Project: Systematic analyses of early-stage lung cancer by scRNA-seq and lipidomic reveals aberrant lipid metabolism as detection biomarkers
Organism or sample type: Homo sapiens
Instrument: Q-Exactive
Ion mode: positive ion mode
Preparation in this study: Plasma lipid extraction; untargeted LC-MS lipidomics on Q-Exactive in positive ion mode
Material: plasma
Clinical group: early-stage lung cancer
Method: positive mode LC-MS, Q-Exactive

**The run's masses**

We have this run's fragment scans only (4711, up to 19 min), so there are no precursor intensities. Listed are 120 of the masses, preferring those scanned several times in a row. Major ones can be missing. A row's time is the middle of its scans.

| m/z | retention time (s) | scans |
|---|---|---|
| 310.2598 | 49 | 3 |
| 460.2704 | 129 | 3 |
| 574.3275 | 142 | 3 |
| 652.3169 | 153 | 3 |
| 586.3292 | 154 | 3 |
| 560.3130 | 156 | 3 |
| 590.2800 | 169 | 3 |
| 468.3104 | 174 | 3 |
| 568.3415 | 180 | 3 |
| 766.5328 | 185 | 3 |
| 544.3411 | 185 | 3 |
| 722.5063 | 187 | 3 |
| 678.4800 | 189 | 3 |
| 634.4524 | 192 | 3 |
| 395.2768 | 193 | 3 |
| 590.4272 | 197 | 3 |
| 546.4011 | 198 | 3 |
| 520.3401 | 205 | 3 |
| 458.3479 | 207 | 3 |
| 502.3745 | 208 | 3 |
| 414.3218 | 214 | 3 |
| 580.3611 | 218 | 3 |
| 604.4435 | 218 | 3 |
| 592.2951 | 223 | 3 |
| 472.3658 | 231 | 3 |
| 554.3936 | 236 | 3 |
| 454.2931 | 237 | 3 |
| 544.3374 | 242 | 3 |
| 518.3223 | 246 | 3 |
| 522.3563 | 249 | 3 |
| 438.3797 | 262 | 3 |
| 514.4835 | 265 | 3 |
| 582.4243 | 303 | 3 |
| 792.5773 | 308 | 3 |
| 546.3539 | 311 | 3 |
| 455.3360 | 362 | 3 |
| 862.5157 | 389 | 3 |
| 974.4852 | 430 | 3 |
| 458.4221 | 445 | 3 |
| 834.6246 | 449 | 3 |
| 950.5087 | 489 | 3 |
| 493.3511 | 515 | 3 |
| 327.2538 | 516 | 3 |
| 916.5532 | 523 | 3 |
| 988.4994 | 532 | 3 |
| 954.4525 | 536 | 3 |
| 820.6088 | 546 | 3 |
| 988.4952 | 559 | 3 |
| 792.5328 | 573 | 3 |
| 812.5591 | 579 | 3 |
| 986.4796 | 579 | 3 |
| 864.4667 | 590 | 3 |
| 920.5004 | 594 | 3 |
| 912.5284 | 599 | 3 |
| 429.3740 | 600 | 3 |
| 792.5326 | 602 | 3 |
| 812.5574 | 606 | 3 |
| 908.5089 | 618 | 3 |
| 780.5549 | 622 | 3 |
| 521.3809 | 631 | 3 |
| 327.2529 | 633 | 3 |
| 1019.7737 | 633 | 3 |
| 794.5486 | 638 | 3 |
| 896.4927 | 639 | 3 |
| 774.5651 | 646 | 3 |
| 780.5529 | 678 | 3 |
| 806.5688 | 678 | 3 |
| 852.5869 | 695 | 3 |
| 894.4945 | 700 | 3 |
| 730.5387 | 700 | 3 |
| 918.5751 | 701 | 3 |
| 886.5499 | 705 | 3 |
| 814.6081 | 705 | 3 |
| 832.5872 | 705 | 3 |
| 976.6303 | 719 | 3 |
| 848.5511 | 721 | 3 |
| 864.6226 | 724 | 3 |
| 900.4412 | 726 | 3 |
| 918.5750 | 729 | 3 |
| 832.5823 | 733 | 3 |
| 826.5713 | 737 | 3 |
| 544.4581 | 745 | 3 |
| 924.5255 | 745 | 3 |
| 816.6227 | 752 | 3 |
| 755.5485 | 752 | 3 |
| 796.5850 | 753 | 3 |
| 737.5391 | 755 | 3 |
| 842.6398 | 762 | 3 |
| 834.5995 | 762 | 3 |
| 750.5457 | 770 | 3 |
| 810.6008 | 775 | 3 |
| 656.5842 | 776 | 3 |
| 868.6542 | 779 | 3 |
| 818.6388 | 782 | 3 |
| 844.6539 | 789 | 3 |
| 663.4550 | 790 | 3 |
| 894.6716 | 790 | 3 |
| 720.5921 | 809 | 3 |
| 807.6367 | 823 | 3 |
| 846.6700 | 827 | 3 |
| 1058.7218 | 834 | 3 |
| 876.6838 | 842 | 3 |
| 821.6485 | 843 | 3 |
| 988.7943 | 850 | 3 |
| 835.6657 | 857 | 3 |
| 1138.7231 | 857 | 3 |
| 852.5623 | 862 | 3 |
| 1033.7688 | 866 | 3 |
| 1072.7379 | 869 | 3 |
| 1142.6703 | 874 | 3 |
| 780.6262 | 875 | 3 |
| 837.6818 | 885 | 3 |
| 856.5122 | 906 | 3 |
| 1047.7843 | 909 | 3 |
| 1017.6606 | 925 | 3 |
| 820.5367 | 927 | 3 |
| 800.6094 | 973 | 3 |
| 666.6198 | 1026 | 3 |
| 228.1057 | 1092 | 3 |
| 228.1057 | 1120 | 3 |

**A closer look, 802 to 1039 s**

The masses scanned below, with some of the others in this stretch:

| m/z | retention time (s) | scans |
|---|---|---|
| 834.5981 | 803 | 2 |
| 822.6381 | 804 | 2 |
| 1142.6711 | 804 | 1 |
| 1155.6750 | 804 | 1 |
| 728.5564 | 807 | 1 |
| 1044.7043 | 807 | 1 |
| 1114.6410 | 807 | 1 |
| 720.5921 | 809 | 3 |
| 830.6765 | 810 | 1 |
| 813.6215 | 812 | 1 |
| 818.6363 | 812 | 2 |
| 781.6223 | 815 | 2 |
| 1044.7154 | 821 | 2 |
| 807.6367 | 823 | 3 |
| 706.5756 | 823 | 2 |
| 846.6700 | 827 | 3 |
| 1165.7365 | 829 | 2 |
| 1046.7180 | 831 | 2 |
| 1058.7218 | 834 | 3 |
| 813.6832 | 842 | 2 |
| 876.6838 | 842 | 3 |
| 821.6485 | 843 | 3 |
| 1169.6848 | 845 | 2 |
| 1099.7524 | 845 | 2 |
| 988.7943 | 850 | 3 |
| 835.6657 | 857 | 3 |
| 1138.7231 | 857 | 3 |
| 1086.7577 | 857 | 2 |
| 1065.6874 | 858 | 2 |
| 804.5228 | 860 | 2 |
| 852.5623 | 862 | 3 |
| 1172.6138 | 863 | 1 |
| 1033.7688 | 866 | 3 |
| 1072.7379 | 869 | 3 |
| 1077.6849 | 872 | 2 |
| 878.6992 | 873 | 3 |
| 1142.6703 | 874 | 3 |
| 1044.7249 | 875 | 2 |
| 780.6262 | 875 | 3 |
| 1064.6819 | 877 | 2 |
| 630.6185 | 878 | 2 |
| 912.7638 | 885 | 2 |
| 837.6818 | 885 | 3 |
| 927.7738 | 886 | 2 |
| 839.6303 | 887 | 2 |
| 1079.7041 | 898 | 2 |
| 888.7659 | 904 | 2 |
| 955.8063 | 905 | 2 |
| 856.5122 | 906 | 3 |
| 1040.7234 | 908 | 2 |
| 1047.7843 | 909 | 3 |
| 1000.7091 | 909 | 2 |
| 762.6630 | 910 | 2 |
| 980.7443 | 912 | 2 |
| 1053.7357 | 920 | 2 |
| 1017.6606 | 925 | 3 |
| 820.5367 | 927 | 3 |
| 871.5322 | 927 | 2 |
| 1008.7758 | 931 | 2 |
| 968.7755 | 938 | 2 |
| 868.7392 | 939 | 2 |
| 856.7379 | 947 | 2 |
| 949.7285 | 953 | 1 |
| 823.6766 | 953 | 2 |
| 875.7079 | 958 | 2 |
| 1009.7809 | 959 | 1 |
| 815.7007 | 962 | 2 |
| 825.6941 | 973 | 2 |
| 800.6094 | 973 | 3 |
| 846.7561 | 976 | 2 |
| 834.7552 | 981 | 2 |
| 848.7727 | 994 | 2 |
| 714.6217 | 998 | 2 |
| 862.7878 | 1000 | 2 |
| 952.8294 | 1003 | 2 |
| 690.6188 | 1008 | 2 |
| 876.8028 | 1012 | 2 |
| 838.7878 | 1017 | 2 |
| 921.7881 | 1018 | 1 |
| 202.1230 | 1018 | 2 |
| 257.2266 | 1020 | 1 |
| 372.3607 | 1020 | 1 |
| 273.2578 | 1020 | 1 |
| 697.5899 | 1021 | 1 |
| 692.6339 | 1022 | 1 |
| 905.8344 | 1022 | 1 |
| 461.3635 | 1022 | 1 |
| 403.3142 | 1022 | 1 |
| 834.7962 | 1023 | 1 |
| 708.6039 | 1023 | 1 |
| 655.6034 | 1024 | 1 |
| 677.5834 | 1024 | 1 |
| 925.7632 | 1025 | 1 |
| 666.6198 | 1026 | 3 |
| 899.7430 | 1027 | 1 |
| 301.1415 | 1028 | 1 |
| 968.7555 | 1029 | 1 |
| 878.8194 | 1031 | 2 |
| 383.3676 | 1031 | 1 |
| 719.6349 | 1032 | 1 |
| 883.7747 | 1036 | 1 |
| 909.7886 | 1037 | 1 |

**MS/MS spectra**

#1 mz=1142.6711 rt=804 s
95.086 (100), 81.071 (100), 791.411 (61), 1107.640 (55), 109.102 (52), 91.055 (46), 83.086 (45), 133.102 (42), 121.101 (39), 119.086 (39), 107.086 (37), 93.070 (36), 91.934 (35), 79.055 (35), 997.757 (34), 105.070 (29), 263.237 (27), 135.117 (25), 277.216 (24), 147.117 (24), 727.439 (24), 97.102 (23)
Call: Precursor loses H2O + NH3 to 1107.640. Small ions: 133.102 C10H13+, 109.102 C8H13+, 107.086 C8H11+, 105.070 C8H9+, 97.102 C7H13+, 95.086 C7H11+, 93.070 C7H9+, 91.055 C7H7+, 83.086 C6H11+, 81.071 C6H9+, 79.055 C6H7+. Often a marker: 91.055 (benzyl or tropylium); isomers are possible. No confident formula. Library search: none.

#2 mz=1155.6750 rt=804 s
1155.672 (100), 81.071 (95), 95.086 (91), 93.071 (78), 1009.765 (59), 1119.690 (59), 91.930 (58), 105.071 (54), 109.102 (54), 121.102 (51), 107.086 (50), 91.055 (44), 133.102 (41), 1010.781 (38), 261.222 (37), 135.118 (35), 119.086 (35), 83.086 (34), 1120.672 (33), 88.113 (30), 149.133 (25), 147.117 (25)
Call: Small ions: 135.118 C10H15+, 133.102 C10H13+, 119.086 C9H11+, 109.102 C8H13+, 107.086 C8H11+, 105.071 C8H9+, 95.086 C7H11+, 93.071 C7H9+, 91.055 C7H7+, 88.113 C5H14N+, 83.086 C6H11+, 81.071 C6H9+. Often a marker: 91.055 (benzyl or tropylium); isomers are possible. No confident formula. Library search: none.

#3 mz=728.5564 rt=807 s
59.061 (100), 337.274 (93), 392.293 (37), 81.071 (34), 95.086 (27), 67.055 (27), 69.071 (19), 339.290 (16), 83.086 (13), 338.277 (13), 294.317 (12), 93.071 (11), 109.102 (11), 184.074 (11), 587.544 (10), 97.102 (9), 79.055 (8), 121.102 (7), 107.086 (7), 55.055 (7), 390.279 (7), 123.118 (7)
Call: Composition C41H79NO7P+; not identified further. Class: Glycerophospholipids.
Fragment ions: 587.544 C39H71O3+; 392.293 C20H43NO4P+; 339.290 C21H39O3+; 337.274 C21H37O3+; 294.317 C20H40N+; 184.074 C5H15NO4P+; 123.118 C9H15+; 121.102 C9H13+; 109.102 C8H13+; 107.086 C8H11+; 97.102 C7H13+; 95.086 C7H11+; 93.071 C7H9+; 83.086 C6H11+; 81.071 C6H9+; 79.055 C6H7+; 69.071 C5H9+; 67.055 C5H7+; 55.055 C4H7+

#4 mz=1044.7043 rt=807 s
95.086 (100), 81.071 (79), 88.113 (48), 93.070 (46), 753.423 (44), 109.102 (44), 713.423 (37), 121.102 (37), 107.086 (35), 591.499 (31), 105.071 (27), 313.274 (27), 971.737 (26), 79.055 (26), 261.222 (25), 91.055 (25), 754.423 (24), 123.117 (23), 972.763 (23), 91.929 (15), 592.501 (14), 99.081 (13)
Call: Small ions: 123.117 C9H15+, 121.102 C9H13+, 109.102 C8H13+, 107.086 C8H11+, 105.071 C8H9+, 95.086 C7H11+, 93.070 C7H9+, 91.055 C7H7+, 88.113 C5H14N+, 81.071 C6H9+, 79.055 C6H7+. Often a marker: 91.055 (benzyl or tropylium); isomers are possible. No confident formula. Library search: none.

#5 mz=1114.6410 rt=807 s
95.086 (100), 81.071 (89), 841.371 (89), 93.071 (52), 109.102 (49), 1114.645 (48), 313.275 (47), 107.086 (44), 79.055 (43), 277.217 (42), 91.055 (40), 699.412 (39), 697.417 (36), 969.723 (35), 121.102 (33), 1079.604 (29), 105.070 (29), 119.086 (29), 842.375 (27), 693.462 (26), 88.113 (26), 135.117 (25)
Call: Precursor loses H2O + NH3 to 1079.604. Small ions: 121.102 C9H13+, 119.086 C9H11+, 109.102 C8H13+, 107.086 C8H11+, 105.070 C8H9+, 95.086 C7H11+, 93.071 C7H9+, 91.055 C7H7+, 88.113 C5H14N+, 81.071 C6H9+, 79.055 C6H7+. Often a marker: 91.055 (benzyl or tropylium); isomers are possible. No confident formula. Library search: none.

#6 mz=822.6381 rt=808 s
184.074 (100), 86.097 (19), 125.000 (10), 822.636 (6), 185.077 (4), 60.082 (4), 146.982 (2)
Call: Likely the lipid PC O-40:5 (C48H88NO7P, [M+H]+).
Fragment ions: 822.636 precursor; 184.074 C5H15NO4P+; 125.000 C2H6O4P+; 86.097 C5H12N+

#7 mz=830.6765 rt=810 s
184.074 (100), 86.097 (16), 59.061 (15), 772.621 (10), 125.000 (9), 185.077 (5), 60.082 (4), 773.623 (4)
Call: Small ions: 86.097 C5H12N+, 59.061 C2H7N2+. No confident formula. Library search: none.

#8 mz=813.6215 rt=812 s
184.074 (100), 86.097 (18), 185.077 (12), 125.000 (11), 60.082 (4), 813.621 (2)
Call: Likely the lipid PC 38:3 (C46H86NO8P, [M+H]+). What was isolated is the M+1 isotope of that ion.

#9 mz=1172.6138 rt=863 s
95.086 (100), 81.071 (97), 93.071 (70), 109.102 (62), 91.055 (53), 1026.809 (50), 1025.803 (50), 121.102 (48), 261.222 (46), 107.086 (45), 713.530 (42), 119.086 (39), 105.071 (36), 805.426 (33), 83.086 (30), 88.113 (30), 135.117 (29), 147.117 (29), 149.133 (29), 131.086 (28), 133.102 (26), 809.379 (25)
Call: Small ions: 135.117 C10H15+, 133.102 C10H13+, 121.102 C9H13+, 119.086 C9H11+, 109.102 C8H13+, 107.086 C8H11+, 105.071 C8H9+, 95.086 C7H11+, 93.071 C7H9+, 91.055 C7H7+, 88.113 C5H14N+, 83.086 C6H11+, 81.071 C6H9+. Often a marker: 91.055 (benzyl or tropylium); isomers are possible. No confident formula. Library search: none.

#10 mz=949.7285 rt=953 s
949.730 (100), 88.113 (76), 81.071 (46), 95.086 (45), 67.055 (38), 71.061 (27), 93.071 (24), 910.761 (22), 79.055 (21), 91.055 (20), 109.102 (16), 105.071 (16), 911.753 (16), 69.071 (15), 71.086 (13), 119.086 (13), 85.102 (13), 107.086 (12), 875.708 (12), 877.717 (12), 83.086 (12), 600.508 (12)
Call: Tentative composition C61H98NaO6+.
Fragment ions: 949.730 precursor; 119.086 C9H11+; 109.102 C8H13+; 107.086 C8H11+; 105.071 C8H9+; 95.086 C7H11+; 93.071 C7H9+; 91.055 C7H7+; 85.102 C6H13+; 83.086 C6H11+; 81.071 C6H9+; 79.055 C6H7+; 71.086 C5H11+; 69.071 C5H9+; 67.055 C5H7+

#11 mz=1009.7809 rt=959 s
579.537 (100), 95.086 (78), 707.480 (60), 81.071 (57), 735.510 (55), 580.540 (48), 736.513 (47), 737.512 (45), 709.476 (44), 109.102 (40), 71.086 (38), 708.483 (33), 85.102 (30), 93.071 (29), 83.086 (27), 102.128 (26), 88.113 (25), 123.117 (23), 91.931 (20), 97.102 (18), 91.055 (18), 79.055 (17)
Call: Small ions: 123.117 C9H15+, 109.102 C8H13+, 102.128 C6H16N+, 97.102 C7H13+, 95.086 C7H11+, 93.071 C7H9+, 91.055 C7H7+, 88.113 C5H14N+, 85.102 C6H13+, 83.086 C6H11+, 81.071 C6H9+, 79.055 C6H7+, 71.086 C5H11+. Often a marker: 91.055 (benzyl or tropylium); isomers are possible. No confident formula. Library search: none.

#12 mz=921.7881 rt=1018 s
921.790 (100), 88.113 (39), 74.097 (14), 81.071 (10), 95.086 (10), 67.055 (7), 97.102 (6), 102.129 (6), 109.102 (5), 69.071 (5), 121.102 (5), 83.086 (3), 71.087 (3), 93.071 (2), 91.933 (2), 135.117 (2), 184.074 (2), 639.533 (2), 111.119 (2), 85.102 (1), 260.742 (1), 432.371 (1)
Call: Composition C58H106NaO6+; not identified further. Another ion of the same compound would help confirm this.

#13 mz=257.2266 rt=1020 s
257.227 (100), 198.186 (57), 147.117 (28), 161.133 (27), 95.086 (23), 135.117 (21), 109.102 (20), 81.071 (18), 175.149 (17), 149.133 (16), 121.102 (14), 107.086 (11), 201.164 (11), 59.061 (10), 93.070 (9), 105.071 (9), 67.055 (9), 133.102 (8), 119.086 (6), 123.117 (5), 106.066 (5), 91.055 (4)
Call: Composition C19H29+; not identified further.
Structure candidates, most likely first: 0.21 CC12C=CCC1C1CC=C3CCCCC3(C)C1CC2 as [M+H]+; 0.07 Androstenol, CC12C=CCC1C1CCC3CC(O)CCC3(C)C1CC2 as [M+H-H2O]+; 0.06 Androstane-3,17-diol, CC12CCC3C(CCC4CC(O)CCC43C)C1CCC2O as [M+H-2H2O]+; 0.04 CC12CCCC=C1CCC1C2CCC2(C)C(O)CCC12 as [M+H-H2O]+; 0.62 something else
Fragment ions: 257.227 precursor; 201.164 C15H21+ loss of C4H8; 175.149 C13H19+ loss of C6H10; 161.133 C12H17+ loss of C7H12; 149.133 C11H17+; 147.117 C11H15+; 135.117 C10H15+; 133.102 C10H13+; 123.117 C9H15+; 121.102 C9H13+; 119.086 C9H11+; 109.102 C8H13+; 107.086 C8H11+; 105.071 C8H9+; 95.086 C7H11+; 93.070 C7H9+; 91.055 C7H7+; 81.071 C6H9+; 67.055 C5H7+

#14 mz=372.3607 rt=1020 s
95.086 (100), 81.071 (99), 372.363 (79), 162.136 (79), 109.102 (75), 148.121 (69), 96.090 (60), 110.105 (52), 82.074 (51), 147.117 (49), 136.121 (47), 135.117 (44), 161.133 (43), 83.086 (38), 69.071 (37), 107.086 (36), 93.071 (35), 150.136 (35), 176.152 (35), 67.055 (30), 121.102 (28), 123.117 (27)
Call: Small ions: 123.117 C9H15+, 121.102 C9H13+, 109.102 C8H13+, 107.086 C8H11+, 95.086 C7H11+, 93.071 C7H9+, 83.086 C6H11+, 81.071 C6H9+, 69.071 C5H9+, 67.055 C5H7+. No confident formula. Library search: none.

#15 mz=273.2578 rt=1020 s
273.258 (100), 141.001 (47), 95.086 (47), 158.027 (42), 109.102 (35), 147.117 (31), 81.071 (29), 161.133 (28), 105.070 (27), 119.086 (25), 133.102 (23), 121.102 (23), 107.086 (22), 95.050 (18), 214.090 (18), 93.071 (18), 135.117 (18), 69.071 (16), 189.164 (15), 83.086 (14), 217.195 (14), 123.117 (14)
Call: Tentative composition C20H33+.
Fragment ions: 273.258 precursor; 217.195 C16H25+ loss of C4H8; 189.164 C14H21+ loss of C6H12; 161.133 C12H17+; 147.117 C11H15+; 135.117 C10H15+; 133.102 C10H13+; 123.117 C9H15+; 121.102 C9H13+; 119.086 C9H11+; 109.102 C8H13+; 107.086 C8H11+; 105.070 C8H9+; 95.086 C7H11+; 93.071 C7H9+; 83.086 C6H11+; 81.071 C6H9+; 69.071 C5H9+

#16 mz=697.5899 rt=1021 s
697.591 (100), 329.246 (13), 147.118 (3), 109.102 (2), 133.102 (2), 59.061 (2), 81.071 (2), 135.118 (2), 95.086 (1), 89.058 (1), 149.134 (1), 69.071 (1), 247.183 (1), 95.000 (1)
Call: Likely formula C47H78O2 ([M+Na]+, ion C47H78NaO2+).
Fragment ions: 697.591 precursor; 329.246 C20H34NaO2+; 149.134 C11H17+; 147.118 C11H15+; 135.118 C10H15+; 133.102 C10H13+; 109.102 C8H13+; 95.086 C7H11+; 81.071 C6H9+; 69.071 C5H9+

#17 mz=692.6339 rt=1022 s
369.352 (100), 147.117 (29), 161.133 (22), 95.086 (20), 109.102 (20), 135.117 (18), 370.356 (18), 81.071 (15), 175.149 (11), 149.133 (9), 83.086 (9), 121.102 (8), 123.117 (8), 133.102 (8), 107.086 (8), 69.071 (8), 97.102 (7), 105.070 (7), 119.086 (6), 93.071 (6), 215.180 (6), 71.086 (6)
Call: Elutes with scan 16, and the two masses fit one molecule, C47H78O2, as [M+Na]+ there and [M+NH4]+ here. [M+NH4]+ of CE 20:3, C47H78O2 (rule-based lipid annotation). The chain is known only by its carbons and double bonds.
Fragment ions: 369.352 C27H45+; 215.180 C16H23+; 175.149 C13H19+; 161.133 C12H17+; 149.133 C11H17+; 147.117 C11H15+; 135.117 C10H15+; 133.102 C10H13+; 123.117 C9H15+; 121.102 C9H13+; 119.086 C9H11+; 109.102 C8H13+; 107.086 C8H11+; 105.070 C8H9+; 97.102 C7H13+; 95.086 C7H11+; 93.071 C7H9+; 83.086 C6H11+; 81.071 C6H9+; 71.086 C5H11+; 69.071 C5H9+

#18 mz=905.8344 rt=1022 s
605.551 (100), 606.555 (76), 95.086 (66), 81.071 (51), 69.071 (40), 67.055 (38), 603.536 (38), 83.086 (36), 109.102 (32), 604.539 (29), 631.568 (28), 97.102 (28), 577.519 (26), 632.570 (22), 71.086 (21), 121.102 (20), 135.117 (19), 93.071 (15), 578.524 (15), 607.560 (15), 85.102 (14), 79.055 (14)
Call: Composition C57H110NO6+; not identified further. What was isolated is the M+1 isotope of that ion.

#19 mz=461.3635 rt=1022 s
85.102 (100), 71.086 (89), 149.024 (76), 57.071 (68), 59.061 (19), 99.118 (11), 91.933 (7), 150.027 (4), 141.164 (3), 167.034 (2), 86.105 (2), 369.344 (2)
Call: [M+H]+ of C29H48O4; a weak lead is CC(C)CCCCCCCCOC(=O)c1ccccc1C(=O)OCCCCCCCC(C)C or something close to it.
Structure candidates for C29H48O4 [M+H]+, most likely first: 0.08 CC(C)CCCCCCCCOC(=O)c1ccccc1C(=O)OCCCCCCCC(C)C; 0.08 1-O-decyl 2-O-undecyl benzene-1,2-dicarboxylate, CCCCCCCCCCCOC(=O)c1ccccc1C(=O)OCCCCCCCCCC; 0.05 CC(C)CCCCCCCCCCOC(=O)c1ccccc1C(=O)OCCCCCC(C)C; 0.04 1-O-decyl 2-O-(9-methyldecyl) benzene-1,2-dicarboxylate, CCCCCCCCCCOC(=O)c1ccccc1C(=O)OCCCCCCCCC(C)C; 0.03 2-O-(8-methylnonyl) 1-O-undecyl benzene-1,2-dicarboxylate, CCCCCCCCCCCOC(=O)c1ccccc1C(=O)OCCCCCCCC(C)C; 0.72 something else
Fragment ions: 149.024 C8H5O3+; 99.118 C7H15+; 85.102 C6H13+; 71.086 C5H11+; 57.071 C4H9+

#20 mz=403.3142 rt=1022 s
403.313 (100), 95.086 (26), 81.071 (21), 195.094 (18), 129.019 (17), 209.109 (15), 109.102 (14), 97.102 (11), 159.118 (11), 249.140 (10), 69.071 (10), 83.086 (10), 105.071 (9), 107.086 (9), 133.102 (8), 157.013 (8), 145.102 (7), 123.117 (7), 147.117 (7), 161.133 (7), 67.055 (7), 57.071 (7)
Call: Small ions: 159.118 C12H15+, 145.102 C11H13+, 133.102 C10H13+, 109.102 C8H13+, 107.086 C8H11+, 105.071 C8H9+, 97.102 C7H13+, 95.086 C7H11+, 83.086 C6H11+, 81.071 C6H9+, 69.071 C5H9+, 67.055 C5H7+, 57.071 C4H9+. Ranked ion formulas (unconfirmed): C21H43N2O5+ 0.11. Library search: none.

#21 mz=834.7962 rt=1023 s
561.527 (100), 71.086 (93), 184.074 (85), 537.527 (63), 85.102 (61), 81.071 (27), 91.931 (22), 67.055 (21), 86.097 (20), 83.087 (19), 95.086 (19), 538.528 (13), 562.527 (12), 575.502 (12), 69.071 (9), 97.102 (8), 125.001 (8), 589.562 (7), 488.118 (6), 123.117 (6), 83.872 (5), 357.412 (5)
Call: Small ions: 97.102 C7H13+, 95.086 C7H11+, 86.097 C5H12N+, 85.102 C6H13+, 83.087 C6H11+, 81.071 C6H9+, 71.086 C5H11+, 69.071 C5H9+, 67.055 C5H7+. No confident formula. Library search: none.

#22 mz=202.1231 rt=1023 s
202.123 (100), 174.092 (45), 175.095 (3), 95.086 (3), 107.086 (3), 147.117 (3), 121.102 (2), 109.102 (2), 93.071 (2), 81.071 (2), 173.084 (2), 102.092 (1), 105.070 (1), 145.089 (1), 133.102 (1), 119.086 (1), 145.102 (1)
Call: Likely formula C13H15NO ([M+H]+, ion C13H16NO+).
Structure candidates for C13H15NO [M+H]+, most likely first: 0.45 6-ethoxy-2,4-dimethylquinoline, CCOc1ccc2nc(C)cc(C)c2c1; 0.55 something else
Fragment ions: 202.123 precursor; 174.092 C11H12NO+ loss of C2H4; 147.117 C11H15+ loss of C2HNO; 121.102 C9H13+ loss of C4H3NO; 109.102 C8H13+ loss of C5H3NO; 107.086 C8H11+ loss of C5H5NO; 95.086 C7H11+; 93.071 C7H9+; 81.071 C6H9+

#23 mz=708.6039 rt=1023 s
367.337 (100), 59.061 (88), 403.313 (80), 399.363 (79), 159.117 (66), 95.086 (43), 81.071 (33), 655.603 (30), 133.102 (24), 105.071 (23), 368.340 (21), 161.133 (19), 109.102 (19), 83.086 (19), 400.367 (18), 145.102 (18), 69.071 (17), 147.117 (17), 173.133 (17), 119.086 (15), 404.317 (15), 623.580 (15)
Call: Tentative composition C44H83ClNO3+.
Fragment ions: 367.337 C27H43+; 173.133 C13H17+; 161.133 C12H17+; 159.117 C12H15+; 147.117 C11H15+; 145.102 C11H13+; 133.102 C10H13+; 119.086 C9H11+; 109.102 C8H13+; 105.071 C8H9+; 95.086 C7H11+; 83.086 C6H11+; 81.071 C6H9+; 69.071 C5H9+

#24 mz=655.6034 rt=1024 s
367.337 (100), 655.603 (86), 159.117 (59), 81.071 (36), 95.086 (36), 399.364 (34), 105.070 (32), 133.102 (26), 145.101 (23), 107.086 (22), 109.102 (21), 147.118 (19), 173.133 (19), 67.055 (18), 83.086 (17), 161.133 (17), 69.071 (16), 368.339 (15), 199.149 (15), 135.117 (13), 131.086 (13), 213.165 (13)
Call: Likely formula C44H78O3 ([M+H]+, ion C44H79O3+).
Fragment ions: 655.603 precursor; 399.364 C28H47O+; 367.337 C27H43+; 213.165 C16H21+; 199.149 C15H19+; 173.133 C13H17+; 161.133 C12H17+; 159.117 C12H15+; 147.118 C11H15+; 145.101 C11H13+; 135.117 C10H15+; 133.102 C10H13+; 131.086 C10H11+; 109.102 C8H13+; 107.086 C8H11+; 105.070 C8H9+; 95.086 C7H11+; 83.086 C6H11+; 81.071 C6H9+; 69.071 C5H9+; 67.055 C5H7+

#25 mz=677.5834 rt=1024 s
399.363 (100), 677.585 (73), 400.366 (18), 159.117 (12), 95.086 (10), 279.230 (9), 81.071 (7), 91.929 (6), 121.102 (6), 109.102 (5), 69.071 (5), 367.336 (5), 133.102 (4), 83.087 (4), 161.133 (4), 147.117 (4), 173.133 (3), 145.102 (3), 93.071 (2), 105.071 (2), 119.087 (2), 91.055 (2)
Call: Comes out with scan 24, and the two masses fit one molecule, C44H78O3, as [M+H]+ there and [M+Na]+ here. So this ion is probably C44H78NaO3+.
Fragment ions: 677.585 precursor; 279.230 C16H32NaO2+; 161.133 C12H17+; 159.117 C12H15+; 133.102 C10H13+; 121.102 C9H13+; 109.102 C8H13+; 95.086 C7H11+; 83.087 C6H11+; 81.071 C6H9+; 69.071 C5H9+

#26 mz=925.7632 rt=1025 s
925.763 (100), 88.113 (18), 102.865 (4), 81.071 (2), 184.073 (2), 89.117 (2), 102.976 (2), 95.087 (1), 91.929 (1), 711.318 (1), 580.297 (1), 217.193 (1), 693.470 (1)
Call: Tentative composition C57H106KO6+. Another ion of the same compound would help confirm this.

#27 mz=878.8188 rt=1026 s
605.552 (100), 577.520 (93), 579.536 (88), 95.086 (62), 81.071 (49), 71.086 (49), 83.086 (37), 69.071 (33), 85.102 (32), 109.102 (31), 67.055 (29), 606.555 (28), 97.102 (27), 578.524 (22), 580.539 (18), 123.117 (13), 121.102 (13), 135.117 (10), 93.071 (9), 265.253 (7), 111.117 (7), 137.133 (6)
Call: Lipid: TG 52:1 (C55H104O6, [M+NH4]+).
Fragment ions: 605.552 C39H73O4+; 579.536 C37H71O4+; 577.520 C37H69O4+; 265.253 C18H33O+; 137.133 C10H17+; 135.117 C10H15+; 123.117 C9H15+; 121.102 C9H13+; 111.117 C8H15+; 109.102 C8H13+; 97.102 C7H13+; 95.086 C7H11+; 93.071 C7H9+; 85.102 C6H13+; 83.086 C6H11+; 81.071 C6H9+; 71.086 C5H11+; 69.071 C5H9+; 67.055 C5H7+

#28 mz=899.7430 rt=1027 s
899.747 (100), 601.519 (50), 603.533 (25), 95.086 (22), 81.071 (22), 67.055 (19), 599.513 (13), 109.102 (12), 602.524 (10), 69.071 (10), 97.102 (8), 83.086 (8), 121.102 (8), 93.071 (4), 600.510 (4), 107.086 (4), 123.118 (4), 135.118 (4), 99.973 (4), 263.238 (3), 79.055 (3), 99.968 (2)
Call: Appears at about the same time as scan 27, and the two masses fit one molecule, C55H104O6, as [M+NH4]+ there and [M+K]+ here. The ion is then C55H104KO6+.
Fragment ions: 899.747 precursor; 601.519 C39H69O4+; 263.238 C18H31O+; 135.118 C10H15+; 123.118 C9H15+; 121.102 C9H13+; 109.102 C8H13+; 107.086 C8H11+; 97.102 C7H13+; 95.086 C7H11+; 93.071 C7H9+; 83.086 C6H11+; 81.071 C6H9+; 79.055 C6H7+; 69.071 C5H9+; 67.055 C5H7+

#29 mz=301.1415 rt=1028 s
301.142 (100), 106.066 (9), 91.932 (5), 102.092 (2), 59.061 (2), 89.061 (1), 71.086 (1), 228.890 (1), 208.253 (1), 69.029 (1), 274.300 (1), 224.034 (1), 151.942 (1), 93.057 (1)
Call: Tentative composition C16H22NaO4+. A better scan would help confirm this.

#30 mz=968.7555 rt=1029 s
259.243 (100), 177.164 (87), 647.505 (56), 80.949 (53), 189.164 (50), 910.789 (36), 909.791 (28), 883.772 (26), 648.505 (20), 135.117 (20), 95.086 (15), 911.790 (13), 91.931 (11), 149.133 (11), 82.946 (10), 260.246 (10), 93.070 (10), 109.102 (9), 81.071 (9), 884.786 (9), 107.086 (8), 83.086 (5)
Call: Small ions: 149.133 C11H17+, 135.117 C10H15+, 109.102 C8H13+, 95.086 C7H11+, 93.070 C7H9+, 83.086 C6H11+, 81.071 C6H9+. No confident formula. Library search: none.

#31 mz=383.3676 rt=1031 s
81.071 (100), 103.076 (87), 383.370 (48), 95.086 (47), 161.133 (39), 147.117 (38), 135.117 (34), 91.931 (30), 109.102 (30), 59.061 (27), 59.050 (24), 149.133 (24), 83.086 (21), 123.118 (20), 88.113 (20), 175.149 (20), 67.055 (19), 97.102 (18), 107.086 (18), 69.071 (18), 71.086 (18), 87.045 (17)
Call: Composition C28H47+; not identified further. A better scan would help confirm this.
Structure candidates, most likely first: 0.23 Campesterol, CC(C)C(C)CCC(C)C1CCC2C3CC=C4CC(O)CCC4(C)C3CCC12C as [M+H-H2O]+; 0.03 6alpha-hydroxycampestanol, CC(C)C(C)CCC(C)C1CCC2C3CC(O)C4CC(O)CCC4(C)C3CCC12C as [M+H-2H2O]+; 0.74 something else
Fragment ions: 383.370 precursor; 175.149 C13H19+; 161.133 C12H17+; 149.133 C11H17+; 147.117 C11H15+; 135.117 C10H15+; 123.118 C9H15+; 109.102 C8H13+; 107.086 C8H11+; 97.102 C7H13+; 95.086 C7H11+; 83.086 C6H11+; 81.071 C6H9+; 71.086 C5H11+; 69.071 C5H9+; 67.055 C5H7+

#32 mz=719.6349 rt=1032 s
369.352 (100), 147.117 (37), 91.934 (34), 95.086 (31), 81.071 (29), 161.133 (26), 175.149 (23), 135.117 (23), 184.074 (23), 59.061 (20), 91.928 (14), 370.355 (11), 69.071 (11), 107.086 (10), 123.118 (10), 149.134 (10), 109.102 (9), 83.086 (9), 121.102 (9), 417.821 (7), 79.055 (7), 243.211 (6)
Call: [M+H]+ of C49H82O3; a weak lead is CCCCCc1oc(CCCCCCCCCCC(=O)OC2CCC3(C)C(=CCC4C3CCC3(C)C(C(C)CCCC(C)C)CCC43)C2)c(C)c1C or something close to it. Class: Steroids and steroid derivatives.
Structure candidates for C49H82O3 [M+H]+, most likely first: 0.22 CCCCCc1oc(CCCCCCCCCCC(=O)OC2CCC3(C)C(=CCC4C3CCC3(C)C(C(C)CCCC(C)C)CCC43)C2)c(C)c1C; 0.11 CCCc1oc(CCCCCCCCCCCCC(=O)OC2CCC3(C)C(=CCC4C3CCC3(C)C(C(C)CCCC(C)C)CCC43)C2)c(C)c1C; 0.67 something else
Fragment ions: 369.352 C27H45+; 243.211 C18H27+; 175.149 C13H19+; 161.133 C12H17+; 149.134 C11H17+; 147.117 C11H15+; 135.117 C10H15+; 123.118 C9H15+; 121.102 C9H13+; 109.102 C8H13+; 107.086 C8H11+; 95.086 C7H11+; 83.086 C6H11+; 81.071 C6H9+; 79.055 C6H7+; 69.071 C5H9+

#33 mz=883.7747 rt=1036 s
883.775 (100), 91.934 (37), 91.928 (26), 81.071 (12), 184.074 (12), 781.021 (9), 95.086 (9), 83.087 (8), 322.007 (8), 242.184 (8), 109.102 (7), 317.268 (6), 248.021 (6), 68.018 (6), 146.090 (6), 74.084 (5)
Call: Small ions: 109.102 C8H13+, 95.086 C7H11+, 83.087 C6H11+, 81.071 C6H9+. No confident formula. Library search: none.

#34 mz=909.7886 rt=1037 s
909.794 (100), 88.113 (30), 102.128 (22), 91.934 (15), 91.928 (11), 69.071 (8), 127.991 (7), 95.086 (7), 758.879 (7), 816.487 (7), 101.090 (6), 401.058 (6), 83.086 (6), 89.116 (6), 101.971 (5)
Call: Tentative composition C59H105O6+. A better scan would help confirm this.

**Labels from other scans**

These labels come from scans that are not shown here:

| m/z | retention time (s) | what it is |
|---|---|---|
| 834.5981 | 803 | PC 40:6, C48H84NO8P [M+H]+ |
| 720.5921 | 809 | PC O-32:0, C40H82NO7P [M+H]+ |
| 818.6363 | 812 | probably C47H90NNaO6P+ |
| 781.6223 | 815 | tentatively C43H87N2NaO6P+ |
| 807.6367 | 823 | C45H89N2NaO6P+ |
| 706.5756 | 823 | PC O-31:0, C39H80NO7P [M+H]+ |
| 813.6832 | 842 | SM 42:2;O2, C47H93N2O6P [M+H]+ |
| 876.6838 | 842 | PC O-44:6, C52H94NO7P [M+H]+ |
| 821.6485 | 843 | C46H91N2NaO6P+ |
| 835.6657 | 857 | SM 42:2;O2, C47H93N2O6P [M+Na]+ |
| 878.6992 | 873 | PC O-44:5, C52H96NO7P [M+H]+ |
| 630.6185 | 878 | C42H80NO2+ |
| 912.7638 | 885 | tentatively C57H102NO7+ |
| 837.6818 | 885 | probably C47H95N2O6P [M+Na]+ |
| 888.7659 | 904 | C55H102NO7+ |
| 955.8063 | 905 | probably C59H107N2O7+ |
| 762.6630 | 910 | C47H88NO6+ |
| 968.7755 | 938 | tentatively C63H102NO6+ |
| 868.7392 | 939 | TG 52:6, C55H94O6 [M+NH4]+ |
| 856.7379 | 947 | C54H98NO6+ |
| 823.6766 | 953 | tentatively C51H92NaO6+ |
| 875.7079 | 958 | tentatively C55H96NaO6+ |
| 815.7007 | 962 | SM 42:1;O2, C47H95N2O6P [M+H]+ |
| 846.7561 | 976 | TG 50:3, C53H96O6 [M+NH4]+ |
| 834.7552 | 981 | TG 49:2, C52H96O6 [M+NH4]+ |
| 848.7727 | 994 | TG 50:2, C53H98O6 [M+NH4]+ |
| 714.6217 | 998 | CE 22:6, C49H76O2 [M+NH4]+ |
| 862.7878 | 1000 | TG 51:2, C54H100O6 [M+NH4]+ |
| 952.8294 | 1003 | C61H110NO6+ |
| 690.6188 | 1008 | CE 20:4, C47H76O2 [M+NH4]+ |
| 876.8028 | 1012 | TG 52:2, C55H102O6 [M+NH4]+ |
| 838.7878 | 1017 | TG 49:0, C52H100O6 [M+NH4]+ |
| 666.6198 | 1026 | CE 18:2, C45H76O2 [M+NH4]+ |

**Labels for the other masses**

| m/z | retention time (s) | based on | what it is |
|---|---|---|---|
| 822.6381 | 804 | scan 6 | likely PC O-40:5, C48H88NO7P [M+H]+ |
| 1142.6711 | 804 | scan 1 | no label |
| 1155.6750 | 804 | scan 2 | no label |
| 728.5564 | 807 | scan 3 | C41H79NO7P+ |
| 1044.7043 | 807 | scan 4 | no label |
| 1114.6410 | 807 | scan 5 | no label |
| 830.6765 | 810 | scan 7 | no label |
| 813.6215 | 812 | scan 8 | perhaps an isotope peak of C46H87NO8P+ |
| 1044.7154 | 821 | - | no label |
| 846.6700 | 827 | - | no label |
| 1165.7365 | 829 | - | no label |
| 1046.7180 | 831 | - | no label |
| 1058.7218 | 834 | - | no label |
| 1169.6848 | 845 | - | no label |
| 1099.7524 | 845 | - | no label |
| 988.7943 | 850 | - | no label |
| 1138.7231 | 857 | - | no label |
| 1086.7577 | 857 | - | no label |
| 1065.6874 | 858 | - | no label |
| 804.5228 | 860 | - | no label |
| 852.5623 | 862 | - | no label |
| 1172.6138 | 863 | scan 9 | no label |
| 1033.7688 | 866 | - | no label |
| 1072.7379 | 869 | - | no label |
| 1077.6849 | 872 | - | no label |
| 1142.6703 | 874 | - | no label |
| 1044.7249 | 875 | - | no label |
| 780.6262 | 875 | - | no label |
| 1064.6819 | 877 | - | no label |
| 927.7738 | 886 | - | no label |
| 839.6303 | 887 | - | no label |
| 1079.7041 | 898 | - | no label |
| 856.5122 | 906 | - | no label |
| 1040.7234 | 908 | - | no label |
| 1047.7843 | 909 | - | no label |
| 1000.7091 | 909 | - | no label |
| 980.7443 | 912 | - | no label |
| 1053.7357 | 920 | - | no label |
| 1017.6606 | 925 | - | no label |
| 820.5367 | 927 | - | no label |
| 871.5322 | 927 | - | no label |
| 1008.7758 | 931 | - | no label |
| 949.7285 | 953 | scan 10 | tentatively C61H98NaO6+ |
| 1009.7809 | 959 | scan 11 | no label |
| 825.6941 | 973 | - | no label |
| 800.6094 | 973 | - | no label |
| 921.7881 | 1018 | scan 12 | probably C58H106NaO6+ |
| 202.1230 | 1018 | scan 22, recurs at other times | probably C13H15NO [M+H]+ (perhaps background, or a peak's tail) |
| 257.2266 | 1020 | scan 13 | C19H29+ |
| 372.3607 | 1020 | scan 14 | no label |
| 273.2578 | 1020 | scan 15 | tentatively C20H33+ |
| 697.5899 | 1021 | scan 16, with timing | probably [M+Na]+ of the molecule that gives 692.6339 (CE 20:3) |
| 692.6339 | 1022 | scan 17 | CE 20:3, C47H78O2 [M+NH4]+ |
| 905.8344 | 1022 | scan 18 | perhaps an isotope peak of C57H110NO6+ |
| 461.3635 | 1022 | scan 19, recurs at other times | tentatively CC(C)CCCCCCCCOC(=O)c1ccccc1C(=O)OCCCCCCCC(C)C or an isomer, C29H48O4 [M+H]+, usually a lab contaminant (perhaps background, or a peak's tail) |
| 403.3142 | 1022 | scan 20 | no label |
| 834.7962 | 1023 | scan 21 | no label |
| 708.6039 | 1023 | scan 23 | tentatively C44H83ClNO3+ |
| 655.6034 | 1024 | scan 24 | probably C44H78O3 [M+H]+ |
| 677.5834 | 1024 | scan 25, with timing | probably [M+Na]+ of the molecule that gives 655.6034 (C44H78O3) |
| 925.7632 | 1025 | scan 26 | tentatively C57H106KO6+ |
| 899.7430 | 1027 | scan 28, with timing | probably [M+K]+ of the molecule that gives 878.8194 (TG 52:1) |
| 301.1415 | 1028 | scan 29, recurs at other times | tentatively C16H22NaO4+ (perhaps background, or a peak's tail) |
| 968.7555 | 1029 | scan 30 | no label |
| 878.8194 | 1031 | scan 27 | TG 52:1, C55H104O6 [M+NH4]+ |
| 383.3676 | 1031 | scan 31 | probably C28H47+ |
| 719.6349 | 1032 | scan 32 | tentatively CCCCCc1oc(CCCCCCCCCCC(=O)OC2CCC3(C)C(=CCC4C3CCC3(C)C(C(C)CCCC(C)C)CCC43)C2)c(C)c1C or an isomer, C49H82O3 [M+H]+ |
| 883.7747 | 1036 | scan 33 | no label |
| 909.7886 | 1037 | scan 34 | tentatively C59H105O6+ |

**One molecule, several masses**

- At 1022 s, 2 masses probably come from one molecule, CE 20:3 (C47H78O2): 692.6339 [M+NH4]+ and 697.5899 [M+Na]+.
- At 1024 s, 2 masses probably come from one molecule, C44H78O3: 655.6034 [M+H]+ and 677.5834 [M+Na]+.
- At 1031 s, 2 masses probably come from one molecule, TG 52:1 (C55H104O6): 878.8194 [M+NH4]+ and 899.7430 [M+K]+.